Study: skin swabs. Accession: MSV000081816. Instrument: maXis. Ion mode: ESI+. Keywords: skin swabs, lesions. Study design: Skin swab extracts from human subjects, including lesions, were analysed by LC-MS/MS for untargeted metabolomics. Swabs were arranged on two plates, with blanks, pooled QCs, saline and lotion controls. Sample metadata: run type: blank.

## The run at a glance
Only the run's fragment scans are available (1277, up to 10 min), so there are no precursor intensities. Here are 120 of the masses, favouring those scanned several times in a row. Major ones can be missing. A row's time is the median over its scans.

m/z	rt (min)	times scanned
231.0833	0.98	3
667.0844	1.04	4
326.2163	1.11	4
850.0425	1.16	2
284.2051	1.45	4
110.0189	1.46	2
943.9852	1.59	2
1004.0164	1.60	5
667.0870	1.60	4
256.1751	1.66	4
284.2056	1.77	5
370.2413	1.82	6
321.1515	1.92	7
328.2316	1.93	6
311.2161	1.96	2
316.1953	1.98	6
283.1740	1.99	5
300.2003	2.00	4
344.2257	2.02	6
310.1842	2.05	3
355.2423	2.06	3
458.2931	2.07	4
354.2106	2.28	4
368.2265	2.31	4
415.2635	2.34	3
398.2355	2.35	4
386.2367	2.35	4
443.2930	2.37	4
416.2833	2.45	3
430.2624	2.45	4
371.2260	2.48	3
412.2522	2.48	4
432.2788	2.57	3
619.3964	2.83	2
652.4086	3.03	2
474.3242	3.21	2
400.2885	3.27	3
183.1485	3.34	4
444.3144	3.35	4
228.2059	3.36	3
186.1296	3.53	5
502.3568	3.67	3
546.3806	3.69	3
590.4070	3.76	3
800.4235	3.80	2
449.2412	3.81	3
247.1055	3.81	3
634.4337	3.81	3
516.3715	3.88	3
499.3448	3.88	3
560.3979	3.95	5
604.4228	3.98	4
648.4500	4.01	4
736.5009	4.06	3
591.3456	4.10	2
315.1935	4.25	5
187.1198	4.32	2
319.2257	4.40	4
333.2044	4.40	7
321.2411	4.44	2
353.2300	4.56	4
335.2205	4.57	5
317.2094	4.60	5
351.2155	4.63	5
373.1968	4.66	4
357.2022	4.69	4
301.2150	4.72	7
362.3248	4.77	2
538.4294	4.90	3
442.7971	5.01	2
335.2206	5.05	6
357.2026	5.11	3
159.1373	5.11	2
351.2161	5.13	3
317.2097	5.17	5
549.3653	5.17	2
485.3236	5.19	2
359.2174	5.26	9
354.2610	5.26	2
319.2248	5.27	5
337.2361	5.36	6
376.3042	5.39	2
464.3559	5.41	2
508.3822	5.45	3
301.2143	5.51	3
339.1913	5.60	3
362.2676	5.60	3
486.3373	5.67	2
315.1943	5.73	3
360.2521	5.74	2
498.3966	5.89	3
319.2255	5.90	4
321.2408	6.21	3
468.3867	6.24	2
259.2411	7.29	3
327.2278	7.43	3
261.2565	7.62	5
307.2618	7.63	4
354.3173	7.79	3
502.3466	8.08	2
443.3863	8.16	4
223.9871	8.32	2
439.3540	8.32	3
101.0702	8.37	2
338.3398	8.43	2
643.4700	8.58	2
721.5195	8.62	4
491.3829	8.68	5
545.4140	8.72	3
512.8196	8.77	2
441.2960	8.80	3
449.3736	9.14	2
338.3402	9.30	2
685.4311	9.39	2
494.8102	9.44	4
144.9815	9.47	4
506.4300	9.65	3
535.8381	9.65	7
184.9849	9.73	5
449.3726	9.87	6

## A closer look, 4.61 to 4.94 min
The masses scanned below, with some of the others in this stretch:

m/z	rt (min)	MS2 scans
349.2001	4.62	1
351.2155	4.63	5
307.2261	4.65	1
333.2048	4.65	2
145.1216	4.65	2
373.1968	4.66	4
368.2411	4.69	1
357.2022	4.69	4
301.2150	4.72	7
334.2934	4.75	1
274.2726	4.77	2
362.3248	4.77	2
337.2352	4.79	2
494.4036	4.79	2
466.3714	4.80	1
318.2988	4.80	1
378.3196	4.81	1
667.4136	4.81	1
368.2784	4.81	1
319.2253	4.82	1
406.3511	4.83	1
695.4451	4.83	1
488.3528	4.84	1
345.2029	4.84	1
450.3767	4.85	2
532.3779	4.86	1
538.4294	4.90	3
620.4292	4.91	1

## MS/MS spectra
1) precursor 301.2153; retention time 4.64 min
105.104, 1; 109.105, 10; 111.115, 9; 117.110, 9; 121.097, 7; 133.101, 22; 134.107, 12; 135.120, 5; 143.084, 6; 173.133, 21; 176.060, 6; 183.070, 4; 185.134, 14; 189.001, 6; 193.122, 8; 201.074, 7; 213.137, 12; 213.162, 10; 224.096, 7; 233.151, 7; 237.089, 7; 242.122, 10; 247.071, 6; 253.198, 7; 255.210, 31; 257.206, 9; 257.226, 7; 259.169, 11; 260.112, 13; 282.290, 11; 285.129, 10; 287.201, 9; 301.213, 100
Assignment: Ion formula C20H29O2+; adduct and structure open. Estimated probability 0.96.
Fragment ions: 301.213 C20H29O2+ precursor; 287.201 C19H27O2+ (CH2 lost); 259.169 C17H23O2+ (C3H6 lost); 257.226 C19H29+ (CO2 lost); 255.210 C19H27+ (CH2O2 lost); 233.151 C15H21O2+ (C5H8 lost); 213.162 C16H21+ (C4H8O2 lost); 193.122 C12H17O2+ (C8H12 lost); 185.134 C14H17+ (C6H12O2 lost); 173.133 C13H17+ (C7H12O2 lost); 143.084 C11H11+ (C9H18O2 lost); 133.101 C10H13+ (C10H16O2 lost); 111.115 C8H15+ (C12H14O2 lost)

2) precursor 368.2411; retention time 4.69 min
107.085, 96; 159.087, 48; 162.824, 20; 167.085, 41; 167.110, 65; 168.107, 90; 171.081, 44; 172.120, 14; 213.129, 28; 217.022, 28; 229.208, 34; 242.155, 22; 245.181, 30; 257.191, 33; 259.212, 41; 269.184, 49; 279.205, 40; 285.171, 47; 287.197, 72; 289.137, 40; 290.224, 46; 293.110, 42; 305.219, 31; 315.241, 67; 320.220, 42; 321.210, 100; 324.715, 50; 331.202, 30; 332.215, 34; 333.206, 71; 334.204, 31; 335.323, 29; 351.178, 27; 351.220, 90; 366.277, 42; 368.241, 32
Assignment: Best ion formula, uncertain: C20H34NO5+. This scan alone may not settle the call.

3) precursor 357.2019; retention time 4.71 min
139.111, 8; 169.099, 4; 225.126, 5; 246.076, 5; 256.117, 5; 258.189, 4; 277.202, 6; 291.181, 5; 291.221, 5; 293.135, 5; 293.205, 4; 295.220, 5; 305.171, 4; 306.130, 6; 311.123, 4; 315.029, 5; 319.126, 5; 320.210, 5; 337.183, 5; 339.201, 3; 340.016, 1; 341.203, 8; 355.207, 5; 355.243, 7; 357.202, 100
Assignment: Ion formula C20H30NaO4+; adduct and structure open. Another ion of the same compound would help confirm this.

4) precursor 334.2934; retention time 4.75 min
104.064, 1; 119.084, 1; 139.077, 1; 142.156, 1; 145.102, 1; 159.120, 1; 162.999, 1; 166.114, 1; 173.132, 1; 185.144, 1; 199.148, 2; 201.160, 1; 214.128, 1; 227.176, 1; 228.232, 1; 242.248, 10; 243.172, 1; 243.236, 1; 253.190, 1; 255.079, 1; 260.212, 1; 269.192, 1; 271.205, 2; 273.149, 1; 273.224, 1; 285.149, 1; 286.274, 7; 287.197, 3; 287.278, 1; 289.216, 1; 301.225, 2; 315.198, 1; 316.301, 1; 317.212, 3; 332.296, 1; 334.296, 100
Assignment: Best ion formula, uncertain: C18H40NO4+. Another ion of the same compound would help confirm this.

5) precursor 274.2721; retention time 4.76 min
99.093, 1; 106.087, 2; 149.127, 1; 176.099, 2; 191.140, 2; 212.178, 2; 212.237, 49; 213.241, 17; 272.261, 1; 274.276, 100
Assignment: Best ion formula, uncertain: C16H36NO2+. This scan alone may not settle the call. Estimated probability 0.77.
Fragment ions: 274.276 C16H36NO2+ precursor; 212.237 C14H30N+ (C2H6O2 lost)

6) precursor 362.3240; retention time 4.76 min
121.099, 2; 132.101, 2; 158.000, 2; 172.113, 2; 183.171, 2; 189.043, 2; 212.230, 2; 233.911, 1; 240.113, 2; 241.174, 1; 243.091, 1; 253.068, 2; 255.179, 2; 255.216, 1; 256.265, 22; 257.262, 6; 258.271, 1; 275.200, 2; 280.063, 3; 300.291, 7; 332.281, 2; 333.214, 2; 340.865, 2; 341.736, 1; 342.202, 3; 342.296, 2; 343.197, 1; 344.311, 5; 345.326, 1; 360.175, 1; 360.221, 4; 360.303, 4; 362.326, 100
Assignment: Ion C20H44NO4+, likely [M+H]+ of C20H43NO4; structure open. This scan alone may not settle the call. Estimated probability 0.79.
Candidates for C20H43NO4 [M+H]+, with the chance of each: CCCCCCCCCCCCN(CCOCCO)CCOCCO (29%); other (71%)
Fragment ions: 362.326 C20H44NO4+ precursor; 332.281 C18H38NO4+ (C2H6 lost); 300.291 C18H38NO2+ (C2H6O2 lost); 256.265 C16H34NO+ (C4H10O3 lost); 132.101 C6H14NO2+; 121.099 C9H13+

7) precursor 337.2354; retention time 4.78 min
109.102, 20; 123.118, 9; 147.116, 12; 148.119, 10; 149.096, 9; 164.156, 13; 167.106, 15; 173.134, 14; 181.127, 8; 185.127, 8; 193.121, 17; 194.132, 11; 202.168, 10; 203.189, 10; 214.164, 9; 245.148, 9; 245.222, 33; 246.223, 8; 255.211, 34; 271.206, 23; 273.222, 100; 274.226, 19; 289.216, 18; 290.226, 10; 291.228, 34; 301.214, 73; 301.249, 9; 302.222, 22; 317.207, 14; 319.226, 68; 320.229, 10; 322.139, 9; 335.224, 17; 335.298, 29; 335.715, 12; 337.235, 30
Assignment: Ion formula C20H33O4+; adduct and structure open. Estimated probability 1.00.
Fragment ions: 337.235 C20H33O4+ precursor; 319.226 C20H31O3+ (H2O lost); 301.214 C20H29O2+ (2 H2O lost); 291.228 C19H31O2+ (CH2O2 lost); 289.216 C19H29O2+ (CH4O2 lost); 273.222 C19H29O+ (CH2O2 + H2O lost); 271.206 C19H27O+; 255.211 C19H27+; 193.121 C12H17O2+ (C8H16O2 lost); 167.106 C10H15O2+ (C10H18O2 lost); 149.096 C10H13O+ (C10H20O3 lost); 147.116 C11H15+ (C9H18O4 lost); 123.118 C9H15+; 109.102 C8H13+

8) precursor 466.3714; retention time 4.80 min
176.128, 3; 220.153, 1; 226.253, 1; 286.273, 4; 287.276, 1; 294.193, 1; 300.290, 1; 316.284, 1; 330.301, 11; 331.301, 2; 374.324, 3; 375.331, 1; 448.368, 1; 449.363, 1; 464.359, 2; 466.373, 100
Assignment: Candidate ion formulas, none certain: C24H52NO7+, score 0.43.

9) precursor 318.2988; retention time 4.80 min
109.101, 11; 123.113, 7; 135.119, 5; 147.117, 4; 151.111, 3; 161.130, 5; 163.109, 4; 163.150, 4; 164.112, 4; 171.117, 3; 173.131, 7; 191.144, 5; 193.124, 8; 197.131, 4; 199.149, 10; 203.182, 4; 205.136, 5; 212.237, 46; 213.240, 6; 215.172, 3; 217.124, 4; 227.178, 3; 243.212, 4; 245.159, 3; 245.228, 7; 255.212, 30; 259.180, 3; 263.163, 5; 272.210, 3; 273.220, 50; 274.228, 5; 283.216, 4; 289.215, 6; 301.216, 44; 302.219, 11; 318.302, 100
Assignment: Best ion formula, uncertain: C18H40NO3+.

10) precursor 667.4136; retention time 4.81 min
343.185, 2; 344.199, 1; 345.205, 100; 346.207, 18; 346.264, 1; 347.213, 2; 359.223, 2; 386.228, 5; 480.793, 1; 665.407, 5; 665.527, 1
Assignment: Best ion formula, uncertain: C38H60NaO8+. Estimated probability 0.84.

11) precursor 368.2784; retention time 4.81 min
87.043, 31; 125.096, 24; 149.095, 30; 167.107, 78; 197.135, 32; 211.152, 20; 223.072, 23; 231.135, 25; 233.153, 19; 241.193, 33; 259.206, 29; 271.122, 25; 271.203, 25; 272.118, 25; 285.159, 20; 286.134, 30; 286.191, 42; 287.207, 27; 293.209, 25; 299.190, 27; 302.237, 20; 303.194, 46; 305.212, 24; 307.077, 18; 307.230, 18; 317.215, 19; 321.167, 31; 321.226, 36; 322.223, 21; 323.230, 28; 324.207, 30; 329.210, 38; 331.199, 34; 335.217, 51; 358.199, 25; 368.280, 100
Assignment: Best ion formula, uncertain: C21H38NO4+.

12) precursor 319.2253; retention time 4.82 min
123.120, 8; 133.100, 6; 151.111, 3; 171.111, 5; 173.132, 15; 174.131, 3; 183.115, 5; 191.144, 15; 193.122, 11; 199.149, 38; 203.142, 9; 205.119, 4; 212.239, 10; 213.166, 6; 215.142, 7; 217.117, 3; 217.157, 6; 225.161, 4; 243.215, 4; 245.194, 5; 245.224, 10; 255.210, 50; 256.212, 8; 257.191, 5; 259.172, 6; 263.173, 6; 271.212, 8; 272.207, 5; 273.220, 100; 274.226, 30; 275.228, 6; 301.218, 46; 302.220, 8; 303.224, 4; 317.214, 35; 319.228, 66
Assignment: Ion formula C20H31O3+; adduct and structure open. Estimated probability 1.00.
Fragment ions: 319.228 C20H31O3+ precursor; 301.218 C20H29O2+ (H2O lost); 273.220 C19H29O+ (CH2O2 lost); 259.172 C17H23O2+ (C3H8O lost); 257.191 C18H25O+ (C2H6O2 lost); 255.210 C19H27+ (CH2O2 + H2O lost); 245.224 C18H29+ (C2H2O3 lost); 217.157 C15H21O+ (C5H10O2 lost); 215.142 C15H19O+ (C5H12O2 lost); 213.166 C16H21+ (C4H10O3 lost); 203.142 C14H19O+ (C6H12O2 lost); 199.149 C15H19+ (C5H12O3 lost); 193.122 C12H17O2+ (C8H14O lost); 191.144 C13H19O+ (C7H12O2 lost); 173.132 C13H17+ (C7H14O3 lost); 133.100 C10H13+ (C10H18O3 lost)

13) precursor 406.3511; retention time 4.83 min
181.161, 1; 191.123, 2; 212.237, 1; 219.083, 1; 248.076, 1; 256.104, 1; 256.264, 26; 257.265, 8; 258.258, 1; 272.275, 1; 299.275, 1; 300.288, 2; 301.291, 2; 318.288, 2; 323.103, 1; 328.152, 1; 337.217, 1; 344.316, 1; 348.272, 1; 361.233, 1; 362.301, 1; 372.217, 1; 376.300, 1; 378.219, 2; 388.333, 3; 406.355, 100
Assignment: Tentatively CCCCCCCCCCCCN(CCO)CCOCCOCCOCCO or a related isomer (C22H47NO5, [M+H]+). This scan alone may not settle the call. Estimated probability 0.63.
Fragment ions: 406.355 C22H48NO5+ precursor; 348.272 C18H38NO5+ (C4H10 lost); 344.316 C20H42NO3+ (C2H6O2 lost); 300.288 C18H38NO2+ (C4H10O3 lost); 256.264 C16H34NO+ (C6H14O4 lost); 212.237 C14H30N+ (C8H18O5 lost)

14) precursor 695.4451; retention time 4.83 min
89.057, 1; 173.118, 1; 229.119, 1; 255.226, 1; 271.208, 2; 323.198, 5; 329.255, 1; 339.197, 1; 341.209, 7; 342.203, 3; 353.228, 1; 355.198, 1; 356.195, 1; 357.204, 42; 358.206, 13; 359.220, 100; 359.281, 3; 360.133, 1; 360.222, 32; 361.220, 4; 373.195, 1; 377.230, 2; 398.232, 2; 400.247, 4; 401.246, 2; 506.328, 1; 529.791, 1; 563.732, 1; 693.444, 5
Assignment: Ion formula C40H64NaO8+; adduct and structure open. Estimated probability 0.97.

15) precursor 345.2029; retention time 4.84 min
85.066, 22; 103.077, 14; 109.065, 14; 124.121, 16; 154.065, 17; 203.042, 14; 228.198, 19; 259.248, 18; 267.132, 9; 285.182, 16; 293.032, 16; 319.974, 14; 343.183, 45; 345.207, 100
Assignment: Best ion formula, uncertain: C19H30NaO4+. Another ion of the same compound would help confirm this.

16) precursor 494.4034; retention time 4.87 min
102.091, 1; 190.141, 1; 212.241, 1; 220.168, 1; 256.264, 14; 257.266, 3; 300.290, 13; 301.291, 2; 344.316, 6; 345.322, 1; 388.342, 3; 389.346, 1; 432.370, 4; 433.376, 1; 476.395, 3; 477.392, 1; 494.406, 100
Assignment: Ion C26H56NO7+, likely [M+H]+ of C26H55NO7; structure open. Estimated probability 0.82.
Candidates for C26H55NO7 [M+H]+, with the chance of each: CCCCCCCCCCCCN(CCOCCO)CCOCCOCCOCCOCCO (in silico) (9%); CCCCCCCCCCCCN(CCOCCOCCO)CCOCCOCCOCCO (in silico) (5%); CCCCCCCCCCCCN(CCO)CCOCCOCCOCCOCCOCCO (in silico) (3%); other (83%)
Fragment ions: 494.406 C26H56NO7+ precursor; 476.395 C26H54NO6+ (H2O lost); 432.370 C24H50NO5+ (C2H6O2 lost); 388.342 C22H46NO4+ (C4H10O3 lost); 344.316 C20H42NO3+ (C6H14O4 lost); 300.290 C18H38NO2+ (C8H18O5 lost); 256.264 C16H34NO+; 190.141 C9H20NO3+; 102.091 C5H12NO+

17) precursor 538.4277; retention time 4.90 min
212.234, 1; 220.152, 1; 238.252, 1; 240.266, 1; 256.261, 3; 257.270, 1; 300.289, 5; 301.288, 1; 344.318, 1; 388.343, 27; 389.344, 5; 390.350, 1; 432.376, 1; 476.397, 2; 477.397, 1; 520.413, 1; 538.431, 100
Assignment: Likely CCCCCCCCCCCCN(CCOCCOCCOCCO)CCOCCOCCOCCO or a close isomer (C28H59NO8, [M+H]+). Estimated probability 0.72.
Fragment ions: 538.431 C28H60NO8+ precursor; 476.397 C26H54NO6+ (C2H6O2 lost); 388.343 C22H46NO4+ (C6H14O4 lost); 344.318 C20H42NO3+ (C8H18O5 lost); 300.289 C18H38NO2+; 256.261 C16H34NO+; 238.252 C16H32N+

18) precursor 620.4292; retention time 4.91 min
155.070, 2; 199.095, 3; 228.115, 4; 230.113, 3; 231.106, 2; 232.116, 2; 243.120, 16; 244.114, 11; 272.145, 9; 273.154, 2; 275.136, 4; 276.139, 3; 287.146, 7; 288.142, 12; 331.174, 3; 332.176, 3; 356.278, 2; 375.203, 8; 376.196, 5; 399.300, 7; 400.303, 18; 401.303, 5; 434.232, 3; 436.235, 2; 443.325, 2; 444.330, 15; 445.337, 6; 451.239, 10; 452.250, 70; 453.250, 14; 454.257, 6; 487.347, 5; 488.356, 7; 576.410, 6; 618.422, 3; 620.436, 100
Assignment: Candidate ion formulas, none certain: C32H63NO8P+, score 0.25.

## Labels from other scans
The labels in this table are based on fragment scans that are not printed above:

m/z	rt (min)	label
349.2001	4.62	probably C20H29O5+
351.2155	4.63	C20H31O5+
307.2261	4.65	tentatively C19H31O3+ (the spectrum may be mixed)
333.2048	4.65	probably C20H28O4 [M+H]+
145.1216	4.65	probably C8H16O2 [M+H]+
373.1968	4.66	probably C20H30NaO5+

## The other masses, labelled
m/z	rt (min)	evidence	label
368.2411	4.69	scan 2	tentatively C20H34NO5+
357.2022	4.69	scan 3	probably C20H30NaO4+
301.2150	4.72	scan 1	C20H29O2+
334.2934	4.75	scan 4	tentatively C18H40NO4+
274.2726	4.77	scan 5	tentatively C16H36NO2+, in a PEG-type series, so probably a contaminant
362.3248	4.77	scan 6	probably C20H43NO4 [M+H]+, in a PEG-type series, so probably a contaminant
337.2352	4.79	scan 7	C20H33O4+
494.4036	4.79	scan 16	probably C26H55NO7 [M+H]+, in a PEG-type series, so probably a contaminant
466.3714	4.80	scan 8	unknown
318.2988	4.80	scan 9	tentatively C18H40NO3+, in a PEG-type series, so probably a contaminant
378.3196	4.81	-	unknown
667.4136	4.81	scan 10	tentatively C38H60NaO8+
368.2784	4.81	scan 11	tentatively C21H38NO4+
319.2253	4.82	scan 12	C20H31O3+
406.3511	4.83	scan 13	tentatively CCCCCCCCCCCCN(CCO)CCOCCOCCOCCO or an isomer, C22H47NO5 [M+H]+, usually a lab contaminant
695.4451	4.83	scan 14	C40H64NaO8+
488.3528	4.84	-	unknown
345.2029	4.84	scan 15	tentatively C19H30NaO4+
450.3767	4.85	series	likely a PEG-type polymer or detergent, in a series 44.026 Da apart in neutral mass
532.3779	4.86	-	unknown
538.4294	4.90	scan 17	likely CCCCCCCCCCCCN(CCOCCOCCOCCO)CCOCCOCCOCCO or an isomer, C28H59NO8 [M+H]+, usually a lab contaminant
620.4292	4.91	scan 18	unknown